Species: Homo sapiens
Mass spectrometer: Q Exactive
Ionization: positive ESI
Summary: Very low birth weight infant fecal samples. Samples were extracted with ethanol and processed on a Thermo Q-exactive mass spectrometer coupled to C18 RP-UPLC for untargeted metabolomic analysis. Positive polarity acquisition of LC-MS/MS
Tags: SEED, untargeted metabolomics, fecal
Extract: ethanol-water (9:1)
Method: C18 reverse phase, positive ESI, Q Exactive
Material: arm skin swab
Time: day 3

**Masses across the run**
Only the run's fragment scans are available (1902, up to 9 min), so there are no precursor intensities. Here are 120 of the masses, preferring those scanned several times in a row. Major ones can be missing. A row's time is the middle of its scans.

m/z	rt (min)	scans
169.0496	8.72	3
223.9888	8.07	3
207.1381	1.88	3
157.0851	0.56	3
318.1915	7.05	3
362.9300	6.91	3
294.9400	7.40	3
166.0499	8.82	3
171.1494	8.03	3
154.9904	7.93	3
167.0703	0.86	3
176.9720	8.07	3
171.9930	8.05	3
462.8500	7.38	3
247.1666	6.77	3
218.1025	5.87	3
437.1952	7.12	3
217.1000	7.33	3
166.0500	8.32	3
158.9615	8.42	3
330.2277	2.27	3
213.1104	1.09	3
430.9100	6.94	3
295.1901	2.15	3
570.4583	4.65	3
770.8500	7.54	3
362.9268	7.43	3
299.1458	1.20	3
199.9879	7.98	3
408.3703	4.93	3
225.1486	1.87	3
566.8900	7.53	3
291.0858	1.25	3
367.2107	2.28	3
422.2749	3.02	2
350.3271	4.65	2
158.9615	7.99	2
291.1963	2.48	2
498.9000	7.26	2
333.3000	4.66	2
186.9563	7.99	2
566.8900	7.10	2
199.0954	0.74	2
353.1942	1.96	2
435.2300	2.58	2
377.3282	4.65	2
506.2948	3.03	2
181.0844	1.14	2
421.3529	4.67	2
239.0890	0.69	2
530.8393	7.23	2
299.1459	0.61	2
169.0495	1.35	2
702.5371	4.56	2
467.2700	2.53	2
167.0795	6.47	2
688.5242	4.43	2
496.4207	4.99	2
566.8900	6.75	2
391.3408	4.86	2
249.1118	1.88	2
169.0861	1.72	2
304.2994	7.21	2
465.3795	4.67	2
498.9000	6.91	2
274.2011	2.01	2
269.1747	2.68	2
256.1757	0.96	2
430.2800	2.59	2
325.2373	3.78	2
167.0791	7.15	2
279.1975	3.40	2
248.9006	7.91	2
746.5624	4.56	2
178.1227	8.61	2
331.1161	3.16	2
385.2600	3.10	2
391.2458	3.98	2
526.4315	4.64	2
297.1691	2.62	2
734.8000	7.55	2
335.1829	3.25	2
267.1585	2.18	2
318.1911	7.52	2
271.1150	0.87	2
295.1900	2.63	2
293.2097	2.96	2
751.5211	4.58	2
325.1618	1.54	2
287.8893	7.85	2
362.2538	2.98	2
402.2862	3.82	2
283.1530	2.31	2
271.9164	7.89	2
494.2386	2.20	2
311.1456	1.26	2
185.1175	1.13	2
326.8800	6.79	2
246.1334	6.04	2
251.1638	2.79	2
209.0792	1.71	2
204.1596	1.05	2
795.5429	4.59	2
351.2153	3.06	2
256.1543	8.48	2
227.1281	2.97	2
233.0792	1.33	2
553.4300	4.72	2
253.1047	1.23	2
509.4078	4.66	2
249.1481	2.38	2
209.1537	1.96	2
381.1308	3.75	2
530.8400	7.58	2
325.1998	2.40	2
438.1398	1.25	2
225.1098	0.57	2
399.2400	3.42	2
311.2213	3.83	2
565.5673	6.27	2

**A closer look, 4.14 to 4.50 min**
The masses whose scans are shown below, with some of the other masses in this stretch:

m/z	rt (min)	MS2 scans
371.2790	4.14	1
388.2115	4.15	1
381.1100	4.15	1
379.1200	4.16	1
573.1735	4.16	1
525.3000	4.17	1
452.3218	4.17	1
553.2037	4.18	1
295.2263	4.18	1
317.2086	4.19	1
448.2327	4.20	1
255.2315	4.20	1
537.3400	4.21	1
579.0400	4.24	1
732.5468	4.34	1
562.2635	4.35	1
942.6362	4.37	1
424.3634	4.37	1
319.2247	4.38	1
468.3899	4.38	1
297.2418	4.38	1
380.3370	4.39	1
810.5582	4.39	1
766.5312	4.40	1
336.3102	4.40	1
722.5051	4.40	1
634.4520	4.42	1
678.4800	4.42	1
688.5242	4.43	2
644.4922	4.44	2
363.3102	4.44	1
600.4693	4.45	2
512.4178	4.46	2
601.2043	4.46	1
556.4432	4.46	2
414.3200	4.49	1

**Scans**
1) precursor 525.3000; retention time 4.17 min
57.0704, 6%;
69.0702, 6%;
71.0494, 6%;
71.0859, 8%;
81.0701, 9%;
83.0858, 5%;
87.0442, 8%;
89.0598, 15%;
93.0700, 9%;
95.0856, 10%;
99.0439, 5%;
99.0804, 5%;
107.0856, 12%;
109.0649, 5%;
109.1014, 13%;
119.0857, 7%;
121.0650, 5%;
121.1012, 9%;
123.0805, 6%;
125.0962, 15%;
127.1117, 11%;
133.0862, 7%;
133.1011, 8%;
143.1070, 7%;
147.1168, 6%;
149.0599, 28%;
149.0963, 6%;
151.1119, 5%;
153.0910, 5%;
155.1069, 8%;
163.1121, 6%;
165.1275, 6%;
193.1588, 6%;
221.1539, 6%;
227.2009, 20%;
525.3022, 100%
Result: Small ions: 163.1121 C11H15O+, 155.1069 C9H15O2+, 147.1168 C11H15+, 143.1070 C8H15O2+, 133.1011 C10H13+, 133.0862 C6H13O3+, 119.0857 C9H11+, 109.1014 C8H13+, 107.0856 C8H11+, 95.0856 C7H11+, 93.0700 C7H9+, 89.0598 C4H9O2+, 87.0442 C4H7O2+, 83.0858 C6H11+, 81.0701 C6H9+, 71.0859 C5H11+, 71.0494 C4H7O+, 69.0702 C5H9+, 57.0704 C4H9+. Possible markers: 133.0862 (polyethylene glycol unit), 89.0598 (polyethylene glycol unit). No formula scored well. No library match.

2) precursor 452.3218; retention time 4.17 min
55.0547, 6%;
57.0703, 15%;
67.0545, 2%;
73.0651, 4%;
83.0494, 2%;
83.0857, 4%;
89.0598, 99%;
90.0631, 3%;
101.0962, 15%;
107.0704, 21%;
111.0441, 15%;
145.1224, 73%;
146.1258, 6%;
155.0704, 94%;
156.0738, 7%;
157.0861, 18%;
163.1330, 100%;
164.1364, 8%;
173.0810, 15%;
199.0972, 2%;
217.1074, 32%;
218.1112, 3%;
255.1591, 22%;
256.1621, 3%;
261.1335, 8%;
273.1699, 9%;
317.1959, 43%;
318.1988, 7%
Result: Likely Bis[2-(2-butoxyethoxy)ethyl] hexandioate, CCCCOCCOCCOC(=O)CCCCC(=O)OCCOCCOCCCC (C22H42O8, [M+NH4]+). Estimated probability 0.71.
Candidates for C22H42O8 [M+NH4]+, with the chance of each:
- Bis[2-(2-butoxyethoxy)ethyl] hexandioate, CCCCOCCOCCOC(=O)CCCCC(=O)OCCOCCOCCCC (0.71)
- bis[2-(2-butoxyethoxy)ethyl] 2-propylpropanedioate, CCCCOCCOCCOC(=O)C(CCC)C(=O)OCCOCCOCCCC (0.03)
- none of these (0.26)
Annotated peaks:
- 217.1074 = C10H17O5+
- 173.0810 = C8H13O4+
- 163.1330 = C8H19O3+
- 157.0861 = C8H13O3+
- 155.0704 = C8H11O3+
- 145.1224 = C8H17O2+
- 111.0441 = C6H7O2+
- 107.0704 = C4H11O3+
- 101.0962 = C6H13O+
- 89.0598 = C4H9O2+
- 83.0857 = C6H11+
- 73.0651 = C4H9O+
- 57.0703 = C4H9+
- 55.0547 = C4H7+

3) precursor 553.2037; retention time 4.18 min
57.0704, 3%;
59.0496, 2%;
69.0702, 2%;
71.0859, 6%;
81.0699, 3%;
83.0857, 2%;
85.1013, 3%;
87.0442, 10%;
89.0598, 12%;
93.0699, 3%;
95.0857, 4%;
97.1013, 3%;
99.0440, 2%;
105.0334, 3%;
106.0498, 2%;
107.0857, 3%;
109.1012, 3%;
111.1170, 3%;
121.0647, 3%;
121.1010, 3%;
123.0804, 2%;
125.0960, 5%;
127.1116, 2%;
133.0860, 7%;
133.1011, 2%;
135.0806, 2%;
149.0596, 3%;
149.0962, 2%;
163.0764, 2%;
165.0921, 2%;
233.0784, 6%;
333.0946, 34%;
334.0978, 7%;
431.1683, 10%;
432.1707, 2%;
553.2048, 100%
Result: Ion formula probably C28H34NaO10+. A better scan would help confirm this. Estimated probability 0.72.
Annotated peaks:
- 553.2048 = C28H34NaO10+ precursor
- 333.0946 = C15H18NaO7+
- 233.0784 = C11H14NaO4+
- 165.0921 = C10H13O2+
- 163.0764 = C10H11O2+
- 149.0962 = C10H13O+
- 149.0596 = C9H9O2+
- 135.0806 = C9H11O+
- 133.1011 = C10H13+
- 133.0860 = C6H13O3+
- 127.1116 = C8H15O+
- 121.0647 = C8H9O+
- 111.1170 = C8H15+
- 109.1012 = C8H13+
- 107.0857 = C8H11+
- 105.0334 = C7H5O+
- 99.0440 = C5H7O2+
- 97.1013 = C7H13+
- 95.0857 = C7H11+
- 93.0699 = C7H9+
- 89.0598 = C4H9O2+
- 87.0442 = C4H7O2+
- 85.1013 = C6H13+
- 83.0857 = C6H11+
- 81.0699 = C6H9+
- 71.0859 = C5H11+
- 69.0702 = C5H9+
- 59.0496 = C3H7O+
- 57.0704 = C4H9+

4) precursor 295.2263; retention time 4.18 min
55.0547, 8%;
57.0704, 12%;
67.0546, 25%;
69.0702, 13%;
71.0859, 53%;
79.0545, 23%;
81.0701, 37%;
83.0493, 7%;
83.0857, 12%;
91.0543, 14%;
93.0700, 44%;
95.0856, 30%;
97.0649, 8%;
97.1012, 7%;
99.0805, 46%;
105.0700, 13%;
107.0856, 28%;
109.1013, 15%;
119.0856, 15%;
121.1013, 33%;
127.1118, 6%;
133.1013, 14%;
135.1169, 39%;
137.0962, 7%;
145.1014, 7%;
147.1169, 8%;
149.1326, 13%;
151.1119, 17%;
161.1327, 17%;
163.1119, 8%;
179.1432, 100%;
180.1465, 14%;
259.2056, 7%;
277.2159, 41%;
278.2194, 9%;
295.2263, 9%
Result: Tentatively the lipid FA 18:3;O (C18H30O3, [M+H]+). Estimated probability 0.53.
Annotated peaks:
- 295.2263 = C18H31O3+ precursor
- 277.2159 = C18H29O2+
- 259.2056 = C18H27O+
- 179.1432 = C12H19O+
- 163.1119 = C11H15O+
- 161.1327 = C12H17+
- 151.1119 = C10H15O+
- 149.1326 = C11H17+
- 147.1169 = C11H15+
- 145.1014 = C11H13+
- 137.0962 = C9H13O+
- 135.1169 = C10H15+
- 133.1013 = C10H13+
- 127.1118 = C8H15O+
- 119.0856 = C9H11+
- 109.1013 = C8H13+
- 107.0856 = C8H11+
- 105.0700 = C8H9+
- 99.0805 = C6H11O+
- 97.1012 = C7H13+
- 97.0649 = C6H9O+
- 95.0856 = C7H11+
- 93.0700 = C7H9+
- 91.0543 = C7H7+
- 83.0857 = C6H11+
- 83.0493 = C5H7O+
- 81.0701 = C6H9+
- 79.0545 = C6H7+
- 71.0859 = C5H11+
- 69.0702 = C5H9+
- 67.0546 = C5H7+
- 57.0704 = C4H9+
- 55.0547 = C4H7+

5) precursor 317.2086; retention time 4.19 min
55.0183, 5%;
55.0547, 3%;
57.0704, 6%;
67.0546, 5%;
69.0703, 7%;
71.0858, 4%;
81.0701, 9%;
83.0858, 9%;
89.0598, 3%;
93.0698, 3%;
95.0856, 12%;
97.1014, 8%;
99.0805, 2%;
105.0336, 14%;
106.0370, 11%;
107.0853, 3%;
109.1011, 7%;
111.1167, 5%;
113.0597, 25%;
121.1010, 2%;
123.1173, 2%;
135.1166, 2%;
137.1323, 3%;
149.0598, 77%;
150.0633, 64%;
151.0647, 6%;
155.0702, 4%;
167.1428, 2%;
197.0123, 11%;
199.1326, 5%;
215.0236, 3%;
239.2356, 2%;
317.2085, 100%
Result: Comes out with scan 4, and together they fit one molecule, C18H30O3, as [M+H]+ there and [M+Na]+ here. So this ion is probably C18H30NaO3+.
Annotated peaks:
- 317.2085 = C18H30NaO3+ precursor
- 199.1326 = C11H19O3+
- 155.0702 = C8H11O3+
- 149.0598 = C9H9O2+
- 137.1323 = C10H17+
- 113.0597 = C6H9O2+
- 111.1167 = C8H15+
- 109.1011 = C8H13+
- 105.0336 = C7H5O+
- 97.1014 = C7H13+
- 95.0856 = C7H11+
- 93.0698 = C7H9+
- 83.0858 = C6H11+
- 81.0701 = C6H9+
- 71.0858 = C5H11+
- 69.0703 = C5H9+
- 67.0546 = C5H7+
- 57.0704 = C4H9+
- 55.0547 = C4H7+
- 55.0183 = C3H3O+

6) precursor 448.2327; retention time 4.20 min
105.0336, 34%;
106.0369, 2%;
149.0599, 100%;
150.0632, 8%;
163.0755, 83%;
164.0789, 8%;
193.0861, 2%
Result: C24H34NO7+; most likely C24H30O7 as [M+NH4]+. No structure assigned. Estimated probability 0.80.
Annotated peaks:
- 163.0755 = C10H11O2+
- 149.0599 = C9H9O2+
- 105.0336 = C7H5O+

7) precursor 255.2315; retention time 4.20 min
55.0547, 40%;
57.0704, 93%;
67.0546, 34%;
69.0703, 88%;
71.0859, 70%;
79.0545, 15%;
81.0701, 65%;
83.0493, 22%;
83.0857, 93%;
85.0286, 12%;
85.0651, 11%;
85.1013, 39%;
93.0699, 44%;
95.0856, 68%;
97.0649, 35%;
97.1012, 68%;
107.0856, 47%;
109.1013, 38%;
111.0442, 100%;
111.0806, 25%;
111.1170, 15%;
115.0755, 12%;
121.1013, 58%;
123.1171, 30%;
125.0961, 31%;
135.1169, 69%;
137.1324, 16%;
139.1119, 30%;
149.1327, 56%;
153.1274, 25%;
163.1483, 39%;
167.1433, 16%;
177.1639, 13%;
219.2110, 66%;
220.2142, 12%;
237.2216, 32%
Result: Ion formula C16H31O2+; adduct and structure open. Estimated probability 1.00.
Annotated peaks:
- 237.2216 = C16H29O+
- 219.2110 = C16H27+
- 177.1639 = C13H21+
- 167.1433 = C11H19O+
- 153.1274 = C10H17O+
- 139.1119 = C9H15O+
- 137.1324 = C10H17+
- 135.1169 = C10H15+
- 123.1171 = C9H15+
- 115.0755 = C6H11O2+
- 111.1170 = C8H15+
- 111.0806 = C7H11O+
- 109.1013 = C8H13+
- 107.0856 = C8H11+
- 97.1012 = C7H13+
- 97.0649 = C6H9O+
- 95.0856 = C7H11+
- 93.0699 = C7H9+
- 85.1013 = C6H13+
- 85.0651 = C5H9O+
- 85.0286 = C4H5O2+
- 83.0857 = C6H11+
- 83.0493 = C5H7O+
- 81.0701 = C6H9+
- 79.0545 = C6H7+
- 71.0859 = C5H11+
- 69.0703 = C5H9+
- 67.0546 = C5H7+
- 57.0704 = C4H9+
- 55.0547 = C4H7+

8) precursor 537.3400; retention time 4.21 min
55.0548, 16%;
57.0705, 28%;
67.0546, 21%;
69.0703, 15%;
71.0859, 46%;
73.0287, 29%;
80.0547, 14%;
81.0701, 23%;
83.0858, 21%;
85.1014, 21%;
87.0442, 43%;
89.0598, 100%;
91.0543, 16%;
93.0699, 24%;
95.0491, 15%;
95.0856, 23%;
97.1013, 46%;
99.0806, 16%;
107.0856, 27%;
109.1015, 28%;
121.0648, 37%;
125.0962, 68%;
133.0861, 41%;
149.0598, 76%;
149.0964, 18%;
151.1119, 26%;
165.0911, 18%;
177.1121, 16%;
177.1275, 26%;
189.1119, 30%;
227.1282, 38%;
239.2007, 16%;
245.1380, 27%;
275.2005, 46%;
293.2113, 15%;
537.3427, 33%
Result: Ion formula probably C30H49O8+. A better scan would help confirm this. Estimated probability 0.85.
Annotated peaks:
- 537.3427 = C30H49O8+ precursor
- 293.2113 = C18H29O3+
- 275.2005 = C18H27O2+
- 245.1380 = C12H21O5+
- 239.2007 = C15H27O2+
- 227.1282 = C12H19O4+
- 189.1119 = C9H17O4+
- 177.1275 = C12H17O+
- 165.0911 = C10H13O2+
- 151.1119 = C10H15O+
- 149.0964 = C10H13O+
- 149.0598 = C9H9O2+
- 121.0648 = C8H9O+
- 109.1015 = C8H13+
- 107.0856 = C8H11+
- 99.0806 = C6H11O+
- 97.1013 = C7H13+
- 95.0856 = C7H11+
- 95.0491 = C6H7O+
- 93.0699 = C7H9+
- 91.0543 = C7H7+
- 87.0442 = C4H7O2+
- 85.1014 = C6H13+
- 83.0858 = C6H11+
- 81.0701 = C6H9+
- 73.0287 = C3H5O2+
- 71.0859 = C5H11+
- 69.0703 = C5H9+
- 67.0546 = C5H7+
- 57.0705 = C4H9+
- 55.0548 = C4H7+

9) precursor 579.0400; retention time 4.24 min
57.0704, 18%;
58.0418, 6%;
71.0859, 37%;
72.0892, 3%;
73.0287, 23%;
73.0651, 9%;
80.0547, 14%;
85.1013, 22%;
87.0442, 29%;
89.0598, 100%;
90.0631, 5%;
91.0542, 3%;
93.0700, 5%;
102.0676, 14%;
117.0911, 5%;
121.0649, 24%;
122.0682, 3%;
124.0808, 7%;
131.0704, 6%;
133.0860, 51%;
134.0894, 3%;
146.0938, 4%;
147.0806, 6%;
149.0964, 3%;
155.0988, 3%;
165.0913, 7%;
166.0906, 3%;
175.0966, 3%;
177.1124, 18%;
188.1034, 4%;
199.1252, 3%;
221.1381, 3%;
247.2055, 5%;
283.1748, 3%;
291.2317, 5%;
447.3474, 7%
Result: Small ions: 89.0598 C4H9O2+, 87.0442 C4H7O2+, 85.1013 C6H13+, 73.0651 C4H9O+, 73.0287 C3H5O2+, 71.0859 C5H11+, 57.0704 C4H9+. Possible markers: 89.0598 (polyethylene glycol unit). No formula scored well. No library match.

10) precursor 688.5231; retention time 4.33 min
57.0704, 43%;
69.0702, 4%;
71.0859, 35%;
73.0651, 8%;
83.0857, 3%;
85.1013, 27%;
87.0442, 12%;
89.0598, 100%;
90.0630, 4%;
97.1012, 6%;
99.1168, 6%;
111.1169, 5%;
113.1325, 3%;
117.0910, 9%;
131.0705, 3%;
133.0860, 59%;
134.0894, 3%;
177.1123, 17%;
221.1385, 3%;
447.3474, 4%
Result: [M+NH4]+ of C34H70O12; a weak lead is CCCCCCCCCCCCOCCOCCOCCOCCOCCOCCOCCOCCOCCOCCOCCO or something close to it. Estimated probability 0.57.
Annotated peaks:
- 177.1123 = C8H17O4+
- 133.0860 = C6H13O3+
- 117.0910 = C6H13O2+
- 111.1169 = C8H15+
- 99.1168 = C7H15+
- 97.1012 = C7H13+
- 89.0598 = C4H9O2+
- 87.0442 = C4H7O2+
- 85.1013 = C6H13+
- 73.0651 = C4H9O+
- 71.0859 = C5H11+
- 69.0702 = C5H9+
- 57.0704 = C4H9+

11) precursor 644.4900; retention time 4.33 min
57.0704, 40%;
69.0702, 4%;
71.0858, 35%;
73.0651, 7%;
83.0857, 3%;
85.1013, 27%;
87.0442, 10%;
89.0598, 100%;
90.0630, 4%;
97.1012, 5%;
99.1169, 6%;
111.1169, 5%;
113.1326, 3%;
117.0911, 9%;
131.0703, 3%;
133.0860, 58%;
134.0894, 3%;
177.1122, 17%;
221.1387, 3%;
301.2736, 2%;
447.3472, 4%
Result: [M+NH4]+ of C32H66O11; a weak lead is CCCCCCCCCCCCOCCOCCOCCOCCOCCOCCOCCOCCOCCOCCO or something close to it. Estimated probability 0.54.
Annotated peaks:
- 177.1122 = C8H17O4+
- 133.0860 = C6H13O3+
- 117.0911 = C6H13O2+
- 111.1169 = C8H15+
- 99.1169 = C7H15+
- 97.1012 = C7H13+
- 89.0598 = C4H9O2+
- 87.0442 = C4H7O2+
- 85.1013 = C6H13+
- 73.0651 = C4H9O+
- 71.0858 = C5H11+
- 69.0702 = C5H9+
- 57.0704 = C4H9+

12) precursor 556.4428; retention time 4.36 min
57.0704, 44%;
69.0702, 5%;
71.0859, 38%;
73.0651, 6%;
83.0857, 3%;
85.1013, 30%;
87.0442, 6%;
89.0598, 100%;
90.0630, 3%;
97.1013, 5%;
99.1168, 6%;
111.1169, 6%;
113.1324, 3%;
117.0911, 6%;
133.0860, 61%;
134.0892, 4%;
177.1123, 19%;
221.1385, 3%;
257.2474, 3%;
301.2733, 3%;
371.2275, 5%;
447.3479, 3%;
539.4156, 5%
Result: [M+NH4]+ of C28H58O9; probably Octaethylene glycol monododecyl ether, CCCCCCCCCCCCOCCOCCOCCOCCOCCOCCOCCOCCO or a near isomer. Estimated probability 0.74.
Annotated peaks:
- 539.4156 = C28H59O9+
- 371.2275 = C16H35O9+
- 177.1123 = C8H17O4+
- 133.0860 = C6H13O3+
- 117.0911 = C6H13O2+
- 111.1169 = C8H15+
- 99.1168 = C7H15+
- 97.1013 = C7H13+
- 89.0598 = C4H9O2+
- 87.0442 = C4H7O2+
- 85.1013 = C6H13+
- 73.0651 = C4H9O+
- 71.0859 = C5H11+
- 69.0702 = C5H9+
- 57.0704 = C4H9+

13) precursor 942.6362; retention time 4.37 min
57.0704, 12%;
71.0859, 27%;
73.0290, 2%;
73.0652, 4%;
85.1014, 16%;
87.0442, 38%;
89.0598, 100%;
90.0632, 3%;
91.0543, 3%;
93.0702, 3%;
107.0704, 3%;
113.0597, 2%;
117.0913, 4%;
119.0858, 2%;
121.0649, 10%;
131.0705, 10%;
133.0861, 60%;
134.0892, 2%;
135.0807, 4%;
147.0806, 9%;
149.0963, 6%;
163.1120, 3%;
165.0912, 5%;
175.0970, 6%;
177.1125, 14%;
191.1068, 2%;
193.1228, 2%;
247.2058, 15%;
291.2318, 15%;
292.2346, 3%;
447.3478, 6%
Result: [M+NH4]+ of C47H88O17; a weak lead is CCCCCCCCCc1ccc(OCCOCCOCCOCCOCCOCCOCCOCCOCCOCCOCCOCCOCCOCCOCCOCCO)cc1 or something close to it. Estimated probability 0.52.
Candidates for C47H88O17 [M+NH4]+, with the chance of each:
- CCCCCCCCCc1ccc(OCCOCCOCCOCCOCCOCCOCCOCCOCCOCCOCCOCCOCCOCCOCCOCCO)cc1 (0.37)
- CCCCCCC(C)(C)c1ccc(OCCOCCOCCOCCOCCOCCOCCOCCOCCOCCOCCOCCOCCOCCOCCOCCO)cc1 (0.07)
- CCCCCC(C)(CC)c1ccc(OCCOCCOCCOCCOCCOCCOCCOCCOCCOCCOCCOCCOCCOCCOCCOCCO)cc1 (0.06)
- CCCC(C)(CC(C)C)c1ccc(OCCOCCOCCOCCOCCOCCOCCOCCOCCOCCOCCOCCOCCOCCOCCOCCO)cc1 (0.06)
- none of these (0.44)
Annotated peaks:
- 447.3478 = C28H47O4+
- 291.2318 = C19H31O2+
- 247.2058 = C17H27O+
- 177.1125 = C8H17O4+
- 175.0970 = C8H15O4+
- 165.0912 = C10H13O2+
- 149.0963 = C10H13O+
- 147.0806 = C10H11O+
- 135.0807 = C9H11O+
- 133.0861 = C6H13O3+
- 131.0705 = C6H11O3+
- 121.0649 = C8H9O+
- 89.0598 = C4H9O2+
- 87.0442 = C4H7O2+
- 85.1014 = C6H13+
- 71.0859 = C5H11+
- 57.0704 = C4H9+

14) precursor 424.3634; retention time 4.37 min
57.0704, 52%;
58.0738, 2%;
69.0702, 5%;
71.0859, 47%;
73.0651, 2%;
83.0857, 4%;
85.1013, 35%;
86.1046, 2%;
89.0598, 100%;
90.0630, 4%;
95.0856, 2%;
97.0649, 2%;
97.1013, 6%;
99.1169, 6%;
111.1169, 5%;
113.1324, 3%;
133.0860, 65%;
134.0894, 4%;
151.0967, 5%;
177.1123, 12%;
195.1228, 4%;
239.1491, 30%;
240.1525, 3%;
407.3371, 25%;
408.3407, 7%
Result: [M+NH4]+ of C22H46O6; a weak lead is Laureth-5, CCCCCCCCCCCCOCCOCCOCCOCCOCCO or something close to it. Estimated probability 0.69.
Annotated peaks:
- 407.3371 = C22H47O6+
- 239.1491 = C10H23O6+
- 151.0967 = C6H15O4+
- 111.1169 = C8H15+
- 99.1169 = C7H15+
- 97.1013 = C7H13+
- 85.1013 = C6H13+
- 71.0859 = C5H11+
- 69.0702 = C5H9+
- 57.0704 = C4H9+

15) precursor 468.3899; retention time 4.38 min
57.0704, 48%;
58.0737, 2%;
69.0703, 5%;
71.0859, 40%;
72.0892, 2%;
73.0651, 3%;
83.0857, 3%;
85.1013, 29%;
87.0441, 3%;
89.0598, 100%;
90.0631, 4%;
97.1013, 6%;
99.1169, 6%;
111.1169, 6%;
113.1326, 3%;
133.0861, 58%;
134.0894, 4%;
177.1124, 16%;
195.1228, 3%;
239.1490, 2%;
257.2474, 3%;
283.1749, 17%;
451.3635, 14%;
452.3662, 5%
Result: [M+NH4]+ of C24H50O7; a weak lead is Hexaethylene glycol monododecyl ether, CCCCCCCCCCCCOCCOCCOCCOCCOCCOCCO or something close to it. Estimated probability 0.57.
Annotated peaks:
- 451.3635 = C24H51O7+
- 283.1749 = C12H27O7+
- 111.1169 = C8H15+
- 99.1169 = C7H15+
- 97.1013 = C7H13+
- 85.1013 = C6H13+
- 71.0859 = C5H11+
- 69.0703 = C5H9+
- 57.0704 = C4H9+

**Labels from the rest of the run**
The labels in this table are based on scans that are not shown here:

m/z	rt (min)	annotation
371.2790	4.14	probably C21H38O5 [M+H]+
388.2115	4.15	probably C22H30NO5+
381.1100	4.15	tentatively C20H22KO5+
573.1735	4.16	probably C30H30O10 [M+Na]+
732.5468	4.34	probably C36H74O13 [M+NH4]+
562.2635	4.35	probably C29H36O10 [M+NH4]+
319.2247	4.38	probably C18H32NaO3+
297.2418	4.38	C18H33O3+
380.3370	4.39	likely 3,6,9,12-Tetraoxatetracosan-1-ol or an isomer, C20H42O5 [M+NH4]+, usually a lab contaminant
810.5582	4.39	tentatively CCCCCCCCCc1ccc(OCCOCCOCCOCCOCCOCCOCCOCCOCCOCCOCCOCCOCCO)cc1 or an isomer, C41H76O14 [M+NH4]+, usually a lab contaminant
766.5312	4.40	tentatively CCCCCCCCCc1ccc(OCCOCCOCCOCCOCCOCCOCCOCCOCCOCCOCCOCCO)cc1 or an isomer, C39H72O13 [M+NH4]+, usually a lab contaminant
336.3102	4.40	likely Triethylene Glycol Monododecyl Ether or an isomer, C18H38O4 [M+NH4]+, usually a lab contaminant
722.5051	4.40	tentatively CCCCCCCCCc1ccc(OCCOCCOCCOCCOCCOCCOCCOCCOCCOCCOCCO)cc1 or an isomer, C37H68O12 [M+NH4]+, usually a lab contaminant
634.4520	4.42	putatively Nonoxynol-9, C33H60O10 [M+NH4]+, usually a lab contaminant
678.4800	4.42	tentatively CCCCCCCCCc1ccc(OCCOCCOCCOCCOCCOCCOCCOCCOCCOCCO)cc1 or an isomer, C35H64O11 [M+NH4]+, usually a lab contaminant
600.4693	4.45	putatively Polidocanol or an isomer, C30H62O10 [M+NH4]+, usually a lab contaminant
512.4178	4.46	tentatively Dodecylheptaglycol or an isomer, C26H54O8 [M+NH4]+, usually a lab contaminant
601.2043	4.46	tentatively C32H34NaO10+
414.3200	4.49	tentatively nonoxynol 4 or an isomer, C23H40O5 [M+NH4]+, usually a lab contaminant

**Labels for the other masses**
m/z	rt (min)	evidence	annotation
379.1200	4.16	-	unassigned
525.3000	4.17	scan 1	unassigned
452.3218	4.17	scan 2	likely Bis[2-(2-butoxyethoxy)ethyl] hexandioate, C22H42O8 [M+NH4]+, usually a lab contaminant
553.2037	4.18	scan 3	tentatively C28H34NaO10+
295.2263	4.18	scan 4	tentatively FA 18:3;O, C18H30O3 [M+H]+
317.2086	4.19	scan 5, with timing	probably [M+Na]+ of the molecule that gives 295.2263 (tentatively FA 18:3;O)
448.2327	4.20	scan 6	probably C24H30O7 [M+NH4]+
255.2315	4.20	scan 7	C16H31O2+
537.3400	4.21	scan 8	tentatively C30H49O8+
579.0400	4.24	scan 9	unassigned
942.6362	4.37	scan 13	tentatively CCCCCCCCCc1ccc(OCCOCCOCCOCCOCCOCCOCCOCCOCCOCCOCCOCCOCCOCCOCCOCCO)cc1 or an isomer, C47H88O17 [M+NH4]+, usually a lab contaminant
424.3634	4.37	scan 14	tentatively Laureth-5 or an isomer, C22H46O6 [M+NH4]+, usually a lab contaminant
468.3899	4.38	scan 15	tentatively Hexaethylene glycol monododecyl ether or an isomer, C24H50O7 [M+NH4]+, usually a lab contaminant
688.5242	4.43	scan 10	tentatively CCCCCCCCCCCCOCCOCCOCCOCCOCCOCCOCCOCCOCCOCCOCCO or an isomer, C34H70O12 [M+NH4]+, usually a lab contaminant
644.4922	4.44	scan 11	tentatively CCCCCCCCCCCCOCCOCCOCCOCCOCCOCCOCCOCCOCCOCCO or an isomer, C32H66O11 [M+NH4]+, usually a lab contaminant
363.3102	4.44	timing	probably [M+H]+ of the molecule that gives 380.3370 (likely 3,6,9,12-Tetraoxatetracosan-1-ol or an isomer), usually a lab contaminant
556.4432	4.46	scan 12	likely Octaethylene glycol monododecyl ether or an isomer, C28H58O9 [M+NH4]+, usually a lab contaminant

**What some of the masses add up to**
- At 4.18 min, 2 masses probably come from one molecule, tentatively FA 18:3;O (C18H30O3): 295.2263 [M+H]+ and 317.2086 [M+Na]+.
- At 4.39 min, 2 masses probably come from one molecule, likely 3,6,9,12-Tetraoxatetracosan-1-ol or an isomer (C20H42O5), usually a lab contaminant: 380.3370 [M+NH4]+ and 363.3102 [M+H]+.